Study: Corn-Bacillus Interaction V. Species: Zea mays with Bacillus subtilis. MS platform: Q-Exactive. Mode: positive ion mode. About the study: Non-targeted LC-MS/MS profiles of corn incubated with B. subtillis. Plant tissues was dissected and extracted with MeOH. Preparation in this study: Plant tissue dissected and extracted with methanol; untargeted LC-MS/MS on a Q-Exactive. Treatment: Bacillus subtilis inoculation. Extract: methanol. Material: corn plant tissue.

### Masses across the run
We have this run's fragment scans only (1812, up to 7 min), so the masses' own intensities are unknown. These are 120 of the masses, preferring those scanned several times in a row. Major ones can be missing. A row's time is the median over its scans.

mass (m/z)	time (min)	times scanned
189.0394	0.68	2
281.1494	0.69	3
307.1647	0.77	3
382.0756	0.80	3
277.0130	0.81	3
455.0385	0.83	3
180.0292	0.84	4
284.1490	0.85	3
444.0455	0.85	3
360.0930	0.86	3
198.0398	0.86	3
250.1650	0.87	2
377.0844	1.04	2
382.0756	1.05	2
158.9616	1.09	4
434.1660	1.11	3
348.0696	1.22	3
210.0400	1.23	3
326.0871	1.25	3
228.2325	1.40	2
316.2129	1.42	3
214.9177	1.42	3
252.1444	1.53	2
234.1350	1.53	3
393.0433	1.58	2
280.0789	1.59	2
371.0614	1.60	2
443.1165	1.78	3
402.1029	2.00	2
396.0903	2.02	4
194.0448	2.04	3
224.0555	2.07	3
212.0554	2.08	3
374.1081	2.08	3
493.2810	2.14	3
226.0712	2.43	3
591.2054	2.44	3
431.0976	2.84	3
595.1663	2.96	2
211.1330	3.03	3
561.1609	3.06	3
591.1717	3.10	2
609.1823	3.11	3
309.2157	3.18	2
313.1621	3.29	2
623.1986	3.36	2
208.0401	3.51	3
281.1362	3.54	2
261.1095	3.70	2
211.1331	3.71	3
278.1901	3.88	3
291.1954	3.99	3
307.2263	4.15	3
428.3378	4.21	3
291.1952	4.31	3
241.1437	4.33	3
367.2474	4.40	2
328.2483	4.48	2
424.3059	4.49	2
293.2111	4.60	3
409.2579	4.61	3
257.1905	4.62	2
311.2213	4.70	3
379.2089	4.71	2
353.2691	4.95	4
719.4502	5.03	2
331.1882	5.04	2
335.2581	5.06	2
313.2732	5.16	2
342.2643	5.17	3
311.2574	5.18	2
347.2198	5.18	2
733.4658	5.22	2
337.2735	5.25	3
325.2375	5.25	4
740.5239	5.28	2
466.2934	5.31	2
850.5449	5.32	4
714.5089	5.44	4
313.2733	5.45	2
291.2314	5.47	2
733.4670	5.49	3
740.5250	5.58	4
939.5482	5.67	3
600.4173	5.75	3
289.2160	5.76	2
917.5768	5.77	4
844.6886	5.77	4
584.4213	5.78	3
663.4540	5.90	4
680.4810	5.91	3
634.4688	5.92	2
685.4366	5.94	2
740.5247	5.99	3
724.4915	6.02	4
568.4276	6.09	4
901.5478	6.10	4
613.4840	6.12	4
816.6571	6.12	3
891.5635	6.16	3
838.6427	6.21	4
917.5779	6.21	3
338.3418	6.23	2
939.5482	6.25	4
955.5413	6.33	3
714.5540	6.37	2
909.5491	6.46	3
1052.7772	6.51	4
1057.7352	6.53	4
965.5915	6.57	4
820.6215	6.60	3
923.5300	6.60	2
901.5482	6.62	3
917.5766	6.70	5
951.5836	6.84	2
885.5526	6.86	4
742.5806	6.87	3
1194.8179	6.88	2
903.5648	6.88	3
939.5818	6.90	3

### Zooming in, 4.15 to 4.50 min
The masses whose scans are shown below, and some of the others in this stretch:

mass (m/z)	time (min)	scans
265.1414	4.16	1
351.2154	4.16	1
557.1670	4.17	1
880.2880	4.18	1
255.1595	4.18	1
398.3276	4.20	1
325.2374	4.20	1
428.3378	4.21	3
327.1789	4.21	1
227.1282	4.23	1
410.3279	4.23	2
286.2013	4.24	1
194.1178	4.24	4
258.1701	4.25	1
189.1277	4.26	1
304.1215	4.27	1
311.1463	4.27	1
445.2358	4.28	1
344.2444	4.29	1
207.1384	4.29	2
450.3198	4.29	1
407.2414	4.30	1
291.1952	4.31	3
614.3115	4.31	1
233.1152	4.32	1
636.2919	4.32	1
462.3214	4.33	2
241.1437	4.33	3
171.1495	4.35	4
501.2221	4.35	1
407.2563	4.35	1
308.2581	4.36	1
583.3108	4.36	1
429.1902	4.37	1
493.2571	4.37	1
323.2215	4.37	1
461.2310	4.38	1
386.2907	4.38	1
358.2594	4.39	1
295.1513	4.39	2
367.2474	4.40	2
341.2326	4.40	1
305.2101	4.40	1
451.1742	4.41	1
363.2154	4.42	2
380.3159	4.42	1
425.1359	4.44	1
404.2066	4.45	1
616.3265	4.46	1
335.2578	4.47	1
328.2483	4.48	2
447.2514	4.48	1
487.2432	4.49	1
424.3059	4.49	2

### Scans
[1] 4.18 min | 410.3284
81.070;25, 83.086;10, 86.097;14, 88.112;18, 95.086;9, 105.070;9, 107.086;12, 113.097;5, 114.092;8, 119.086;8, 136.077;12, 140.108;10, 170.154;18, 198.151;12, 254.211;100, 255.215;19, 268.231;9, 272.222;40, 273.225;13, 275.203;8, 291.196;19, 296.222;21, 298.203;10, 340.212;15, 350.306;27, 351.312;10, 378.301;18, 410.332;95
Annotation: Neutral losses: CH4O to 378.301, C2H4O2 to 350.306. Low-mass fragments fit 170.154 C10H20NO+, 114.092 C6H12NO+, 107.086 C8H11+, 105.070 C8H9+, 95.086 C7H11+, 88.112 C5H14N+, 86.097 C5H12N+, 83.086 C6H11+, 81.070 C6H9+. Tentative formulas, best first: C24H44NO4+, score 0.28.

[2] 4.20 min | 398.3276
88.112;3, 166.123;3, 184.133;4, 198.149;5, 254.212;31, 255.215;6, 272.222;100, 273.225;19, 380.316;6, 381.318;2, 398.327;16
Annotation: Best ion formula, uncertain: C23H44NO4+. Confidence 0.86.
Annotated peaks: 398.327 C23H44NO4+ (precursor); 380.316 C23H42NO3+; 272.222 C15H30NO3+; 254.212 C15H28NO2+; 198.149 C11H20NO2+; 184.133 C10H18NO2+

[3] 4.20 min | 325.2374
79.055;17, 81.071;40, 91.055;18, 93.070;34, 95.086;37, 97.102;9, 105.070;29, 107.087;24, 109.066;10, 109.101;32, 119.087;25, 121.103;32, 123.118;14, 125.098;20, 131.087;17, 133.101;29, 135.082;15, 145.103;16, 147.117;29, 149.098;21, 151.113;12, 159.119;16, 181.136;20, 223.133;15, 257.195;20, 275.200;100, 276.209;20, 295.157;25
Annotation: Composition C19H33O4+; not identified further. This scan alone may not settle the call. Confidence 0.98.
Annotated peaks: 276.209 C18H28O2+•; 275.200 C18H27O2+; 223.133 C13H19O3+; 147.117 C11H15+; 133.101 C10H13+; 109.101 C8H13+; 109.066 C7H9O+; 105.070 C8H9+; 97.102 C7H13+; 95.086 C7H11+; 93.070 C7H9+; 91.055 C7H7+; 81.071 C6H9+; 79.055 C6H7+

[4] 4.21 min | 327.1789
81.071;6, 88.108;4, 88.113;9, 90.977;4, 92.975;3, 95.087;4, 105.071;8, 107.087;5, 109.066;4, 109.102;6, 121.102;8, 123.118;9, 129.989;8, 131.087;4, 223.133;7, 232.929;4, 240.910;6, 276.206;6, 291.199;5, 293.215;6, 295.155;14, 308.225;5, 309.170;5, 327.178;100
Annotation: Composition C15H28NaO6+; not identified further. This scan alone may not settle the call.

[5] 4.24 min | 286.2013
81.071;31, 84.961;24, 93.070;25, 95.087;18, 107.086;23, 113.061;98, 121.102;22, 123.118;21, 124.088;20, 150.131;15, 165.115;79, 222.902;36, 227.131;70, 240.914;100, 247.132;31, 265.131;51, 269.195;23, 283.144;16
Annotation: Best ion formula, uncertain: C15H28NO4+. Much of the strong signal is not assigned to this ion.

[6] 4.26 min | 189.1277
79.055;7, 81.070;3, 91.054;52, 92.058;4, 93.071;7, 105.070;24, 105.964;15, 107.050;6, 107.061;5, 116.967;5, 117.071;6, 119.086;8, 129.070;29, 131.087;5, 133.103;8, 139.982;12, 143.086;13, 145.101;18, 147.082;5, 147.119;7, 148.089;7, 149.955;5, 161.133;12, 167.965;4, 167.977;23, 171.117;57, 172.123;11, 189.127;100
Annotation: Composition C13H17O+; not identified further. Confidence 1.00.
Annotated peaks: 189.127 C13H17O+ (precursor); 171.117 C13H15+; 161.133 C12H17+; 148.089 C10H12O+•; 145.101 C11H13+; 143.086 C11H11+; 129.070 C10H9+; 119.086 C9H11+; 105.070 C8H9+; 93.071 C7H9+; 91.054 C7H7+; 81.070 C6H9+; 79.055 C6H7+

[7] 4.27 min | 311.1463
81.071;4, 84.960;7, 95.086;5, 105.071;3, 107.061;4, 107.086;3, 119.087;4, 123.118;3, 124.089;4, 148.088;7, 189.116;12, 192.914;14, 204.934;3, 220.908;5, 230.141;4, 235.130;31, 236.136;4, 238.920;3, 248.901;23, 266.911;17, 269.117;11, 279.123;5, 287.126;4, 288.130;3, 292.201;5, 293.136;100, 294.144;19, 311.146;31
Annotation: Ion C14H24NaO6+, likely [M+Na]+ of C14H24O6; structure open. Confidence 0.79.
Annotated peaks: 311.146 C14H24NaO6+ (precursor); 293.136 C14H22NaO5+; 235.130 C12H20NaO3+; 95.086 C7H11+

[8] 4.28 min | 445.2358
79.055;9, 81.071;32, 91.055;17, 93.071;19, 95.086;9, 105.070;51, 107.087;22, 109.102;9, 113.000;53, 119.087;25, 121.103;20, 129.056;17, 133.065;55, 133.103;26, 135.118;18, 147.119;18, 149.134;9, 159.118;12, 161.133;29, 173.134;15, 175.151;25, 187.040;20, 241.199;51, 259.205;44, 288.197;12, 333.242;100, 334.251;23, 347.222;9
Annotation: Low-mass fragments fit 161.133 C12H17+, 105.070 C8H9+, 95.086 C7H11+, 79.055 C6H7+.

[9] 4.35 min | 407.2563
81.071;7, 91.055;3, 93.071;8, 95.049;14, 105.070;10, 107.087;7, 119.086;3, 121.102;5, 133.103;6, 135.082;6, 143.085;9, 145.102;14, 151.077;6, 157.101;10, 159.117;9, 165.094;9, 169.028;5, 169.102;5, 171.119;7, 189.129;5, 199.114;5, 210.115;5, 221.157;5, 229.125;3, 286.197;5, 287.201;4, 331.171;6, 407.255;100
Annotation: Low-mass fragments fit 159.117 C12H15+, 157.101 C12H13+, 145.102 C11H13+, 143.085 C11H11+, 119.086 C9H11+, 105.070 C8H9+, 95.049 C6H7O+, 91.055 C7H7+.

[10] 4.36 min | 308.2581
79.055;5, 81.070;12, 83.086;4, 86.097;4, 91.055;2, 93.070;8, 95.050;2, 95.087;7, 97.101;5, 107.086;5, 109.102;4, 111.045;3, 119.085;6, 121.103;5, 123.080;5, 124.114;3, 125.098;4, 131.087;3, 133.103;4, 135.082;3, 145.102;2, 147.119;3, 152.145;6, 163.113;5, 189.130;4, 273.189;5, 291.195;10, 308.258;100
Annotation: Best ion formula, uncertain: C19H34NO2+. This scan alone may not settle the call.

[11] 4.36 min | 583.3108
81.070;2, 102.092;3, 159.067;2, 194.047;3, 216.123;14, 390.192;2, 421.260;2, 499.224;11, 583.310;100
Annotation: Best ion formula, uncertain: C28H48NaO11+. This ion alone may not settle the call.

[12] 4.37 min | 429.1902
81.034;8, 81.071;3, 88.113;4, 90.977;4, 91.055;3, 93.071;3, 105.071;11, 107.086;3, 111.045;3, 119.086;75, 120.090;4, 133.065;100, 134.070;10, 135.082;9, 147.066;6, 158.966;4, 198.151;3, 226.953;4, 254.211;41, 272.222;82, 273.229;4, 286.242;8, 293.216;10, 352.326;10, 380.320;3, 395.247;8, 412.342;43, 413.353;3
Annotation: Best ion formula, uncertain: C24H29O7+. This scan alone may not settle the call.

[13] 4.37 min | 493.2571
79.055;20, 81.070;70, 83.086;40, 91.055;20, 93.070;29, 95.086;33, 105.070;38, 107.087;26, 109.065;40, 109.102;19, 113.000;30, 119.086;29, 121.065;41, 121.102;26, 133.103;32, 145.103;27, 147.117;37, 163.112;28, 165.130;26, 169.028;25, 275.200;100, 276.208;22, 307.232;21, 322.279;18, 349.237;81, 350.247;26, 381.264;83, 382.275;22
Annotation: Low-mass fragments fit 147.117 C11H15+, 121.065 C8H9O+, 119.086 C9H11+, 109.065 C7H9O+, 105.070 C8H9+, 95.086 C7H11+, 93.070 C7H9+, 91.055 C7H7+, 83.086 C6H11+, 81.070 C6H9+.

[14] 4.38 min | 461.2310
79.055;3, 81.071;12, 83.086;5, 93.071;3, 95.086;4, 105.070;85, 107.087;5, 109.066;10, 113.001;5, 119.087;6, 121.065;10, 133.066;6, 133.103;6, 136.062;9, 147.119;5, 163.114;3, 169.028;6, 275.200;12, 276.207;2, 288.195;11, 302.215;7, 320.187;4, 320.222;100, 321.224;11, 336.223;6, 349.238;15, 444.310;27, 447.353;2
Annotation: Low-mass fragments fit 136.062 C5H6N5+, 121.065 C8H9O+, 105.070 C8H9+.

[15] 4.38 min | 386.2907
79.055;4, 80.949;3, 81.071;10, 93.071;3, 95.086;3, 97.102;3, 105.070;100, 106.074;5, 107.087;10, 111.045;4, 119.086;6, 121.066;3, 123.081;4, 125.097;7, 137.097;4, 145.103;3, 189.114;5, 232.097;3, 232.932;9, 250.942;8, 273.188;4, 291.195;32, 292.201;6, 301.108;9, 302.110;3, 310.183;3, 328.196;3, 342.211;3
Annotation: Best ion formula, uncertain: C21H40NO5+. This ion alone may not settle the call. Confidence 0.68.
Annotated peaks: 291.195 C18H27O3+; 125.097 C8H13O+; 119.086 C9H11+; 111.045 C6H7O2+; 105.070 C8H9+; 81.071 C6H9+

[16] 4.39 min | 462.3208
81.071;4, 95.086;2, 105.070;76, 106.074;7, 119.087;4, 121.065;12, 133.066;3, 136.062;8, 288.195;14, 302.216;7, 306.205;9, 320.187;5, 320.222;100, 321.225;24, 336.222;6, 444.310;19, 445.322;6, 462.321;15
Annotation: Best ion formula, uncertain: C27H44NO5+. This scan alone may not settle the call. Confidence 0.74.
Annotated peaks: 462.321 C27H44NO5+ (precursor); 444.310 C27H42NO4+; 320.222 C19H30NO3+; 320.187 C18H26NO4+; 306.205 C18H28NO3+; 288.195 C18H26NO2+; 121.065 C8H9O+; 105.070 C8H9+; 81.071 C6H9+

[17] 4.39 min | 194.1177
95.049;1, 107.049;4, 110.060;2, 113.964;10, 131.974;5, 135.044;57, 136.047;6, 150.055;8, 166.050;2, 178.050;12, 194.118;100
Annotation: Ion C11H16NO2+, likely [M+H]+ of C11H15NO2; structure open. Confidence 0.74.
Annotated peaks: 194.118 C11H16NO2+ (precursor); 150.055 C8H8NO2+; 135.044 C8H7O2+; 107.049 C7H7O+

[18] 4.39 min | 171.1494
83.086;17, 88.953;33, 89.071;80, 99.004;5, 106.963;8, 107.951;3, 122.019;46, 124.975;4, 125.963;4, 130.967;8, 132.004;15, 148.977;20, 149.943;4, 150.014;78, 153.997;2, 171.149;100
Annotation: Best ion formula, uncertain: C9H19N2O+. This spectrum alone may not be enough to confirm it.

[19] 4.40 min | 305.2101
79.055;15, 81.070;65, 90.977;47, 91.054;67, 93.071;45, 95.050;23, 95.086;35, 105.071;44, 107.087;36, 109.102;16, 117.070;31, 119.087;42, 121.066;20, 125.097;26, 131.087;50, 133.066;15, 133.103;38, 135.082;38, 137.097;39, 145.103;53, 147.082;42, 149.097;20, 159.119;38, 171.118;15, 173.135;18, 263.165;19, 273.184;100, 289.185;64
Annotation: Neutral losses: CH4O to 273.184. Low-mass fragments fit 117.070 C9H9+, 109.102 C8H13+, 95.086 C7H11+, 95.050 C6H7O+, 91.054 C7H7+, 81.070 C6H9+, 79.055 C6H7+. Tentative formulas, best first: C19H29O3+, score 0.13. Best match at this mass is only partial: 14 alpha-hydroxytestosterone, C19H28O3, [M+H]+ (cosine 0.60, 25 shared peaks).

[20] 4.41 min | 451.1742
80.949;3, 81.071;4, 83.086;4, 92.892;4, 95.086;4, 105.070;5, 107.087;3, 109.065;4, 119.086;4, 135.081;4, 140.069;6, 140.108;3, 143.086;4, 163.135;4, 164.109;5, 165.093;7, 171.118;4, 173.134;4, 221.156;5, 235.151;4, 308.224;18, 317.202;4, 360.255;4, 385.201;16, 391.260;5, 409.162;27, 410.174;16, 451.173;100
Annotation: Best ion formula, uncertain: C24H28NaO7+. This scan alone may not settle the call.

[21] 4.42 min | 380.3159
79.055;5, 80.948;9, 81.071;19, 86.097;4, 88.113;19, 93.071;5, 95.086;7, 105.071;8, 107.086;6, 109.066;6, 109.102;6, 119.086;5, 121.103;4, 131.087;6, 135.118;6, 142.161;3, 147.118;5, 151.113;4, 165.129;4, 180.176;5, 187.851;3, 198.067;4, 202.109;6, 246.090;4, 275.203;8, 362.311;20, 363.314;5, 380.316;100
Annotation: Best ion formula, uncertain: C23H42NO3+.

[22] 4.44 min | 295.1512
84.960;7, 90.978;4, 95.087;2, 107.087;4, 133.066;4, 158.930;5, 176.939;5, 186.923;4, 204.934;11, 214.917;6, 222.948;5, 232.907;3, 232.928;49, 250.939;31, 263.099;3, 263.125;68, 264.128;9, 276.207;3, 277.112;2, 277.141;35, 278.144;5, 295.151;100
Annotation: Ion C14H24NaO5+, likely [M+Na]+ of C14H24O5; structure open. Confidence 0.76.
Annotated peaks: 295.151 C14H24NaO5+ (precursor); 277.141 C14H22NaO4+; 263.125 C13H20NaO4+

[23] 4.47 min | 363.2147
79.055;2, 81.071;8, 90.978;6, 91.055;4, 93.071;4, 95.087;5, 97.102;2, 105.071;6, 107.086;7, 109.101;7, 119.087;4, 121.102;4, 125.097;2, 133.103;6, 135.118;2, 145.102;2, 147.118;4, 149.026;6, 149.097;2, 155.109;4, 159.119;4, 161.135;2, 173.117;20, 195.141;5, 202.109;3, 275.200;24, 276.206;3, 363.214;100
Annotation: Ion C19H32NaO5+, likely [M+Na]+ of C19H32O5; structure open. This scan alone may not settle the call. Confidence 0.89.
Annotated peaks: 363.214 C19H32NaO5+ (precursor); 275.200 C18H27O2+; 173.117 C9H17O3+; 135.118 C10H15+; 125.097 C8H13O+; 109.101 C8H13+; 107.086 C8H11+; 97.102 C7H13+; 93.071 C7H9+; 91.055 C7H7+; 81.071 C6H9+; 79.055 C6H7+

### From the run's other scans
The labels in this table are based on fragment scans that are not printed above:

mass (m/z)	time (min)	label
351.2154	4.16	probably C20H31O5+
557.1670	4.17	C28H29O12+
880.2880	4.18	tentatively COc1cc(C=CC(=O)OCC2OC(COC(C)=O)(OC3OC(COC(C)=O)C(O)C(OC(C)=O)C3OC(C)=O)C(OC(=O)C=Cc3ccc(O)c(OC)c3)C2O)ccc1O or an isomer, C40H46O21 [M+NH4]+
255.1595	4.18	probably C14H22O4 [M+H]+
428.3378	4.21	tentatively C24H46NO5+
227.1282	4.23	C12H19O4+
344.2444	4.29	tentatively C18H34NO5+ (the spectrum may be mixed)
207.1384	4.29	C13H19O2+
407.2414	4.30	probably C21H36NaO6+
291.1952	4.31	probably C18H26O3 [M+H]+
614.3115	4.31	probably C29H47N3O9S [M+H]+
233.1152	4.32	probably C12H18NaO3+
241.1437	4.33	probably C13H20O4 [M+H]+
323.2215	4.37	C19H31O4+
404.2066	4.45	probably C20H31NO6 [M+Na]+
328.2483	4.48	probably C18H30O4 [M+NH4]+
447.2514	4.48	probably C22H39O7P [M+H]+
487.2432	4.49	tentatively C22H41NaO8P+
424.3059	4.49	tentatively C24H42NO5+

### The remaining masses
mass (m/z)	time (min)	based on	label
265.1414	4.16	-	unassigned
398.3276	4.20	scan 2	tentatively C23H44NO4+
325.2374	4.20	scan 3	probably C19H33O4+
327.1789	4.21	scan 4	probably C15H28NaO6+
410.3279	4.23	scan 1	unassigned
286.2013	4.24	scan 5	tentatively C15H28NO4+ (the spectrum may be mixed)
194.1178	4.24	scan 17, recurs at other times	probably C11H15NO2 [M+H]+ (perhaps background, or a peak's tail)
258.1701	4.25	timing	probably [M+NH4]+ of the molecule that gives 241.1437 (C13H20O4)
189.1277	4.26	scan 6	C13H17O+
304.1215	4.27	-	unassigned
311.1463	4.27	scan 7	probably C14H24O6 [M+Na]+
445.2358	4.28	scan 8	unassigned
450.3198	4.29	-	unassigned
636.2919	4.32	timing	probably [M+Na]+ of the molecule that gives 614.3115 (C29H47N3O9S)
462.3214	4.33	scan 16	tentatively C27H44NO5+
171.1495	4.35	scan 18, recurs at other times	tentatively C9H19N2O+ (perhaps background, or a peak's tail)
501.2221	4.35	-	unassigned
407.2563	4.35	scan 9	unassigned
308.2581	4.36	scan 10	tentatively C19H34NO2+
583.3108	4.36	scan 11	tentatively C28H48NaO11+
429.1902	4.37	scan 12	tentatively C24H29O7+
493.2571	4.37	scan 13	unassigned
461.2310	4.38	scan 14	unassigned
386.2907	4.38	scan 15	tentatively C21H40NO5+
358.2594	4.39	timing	probably [M+NH4]+ of the molecule that gives 363.2154 (C19H32O5)
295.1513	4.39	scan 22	probably C14H24O5 [M+Na]+
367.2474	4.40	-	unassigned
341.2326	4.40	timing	probably [M+H]+ of the molecule that gives 363.2154 (C19H32O5)
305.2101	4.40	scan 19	unassigned
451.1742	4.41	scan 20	tentatively C24H28NaO7+
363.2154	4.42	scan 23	probably C19H32O5 [M+Na]+
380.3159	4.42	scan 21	tentatively C23H42NO3+
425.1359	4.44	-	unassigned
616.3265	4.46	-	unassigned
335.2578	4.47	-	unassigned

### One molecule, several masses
- At 4.31 min, 2 masses probably come from one molecule, C29H47N3O9S: 614.3115 [M+H]+ and 636.2919 [M+Na]+.
- At 4.33 min, 2 masses probably come from one molecule, C13H20O4: 241.1437 [M+H]+ and 258.1701 [M+NH4]+.
- At 4.42 min, 3 masses probably come from one molecule, C19H32O5: 363.2154 [M+Na]+, 341.2326 [M+H]+ and 358.2594 [M+NH4]+.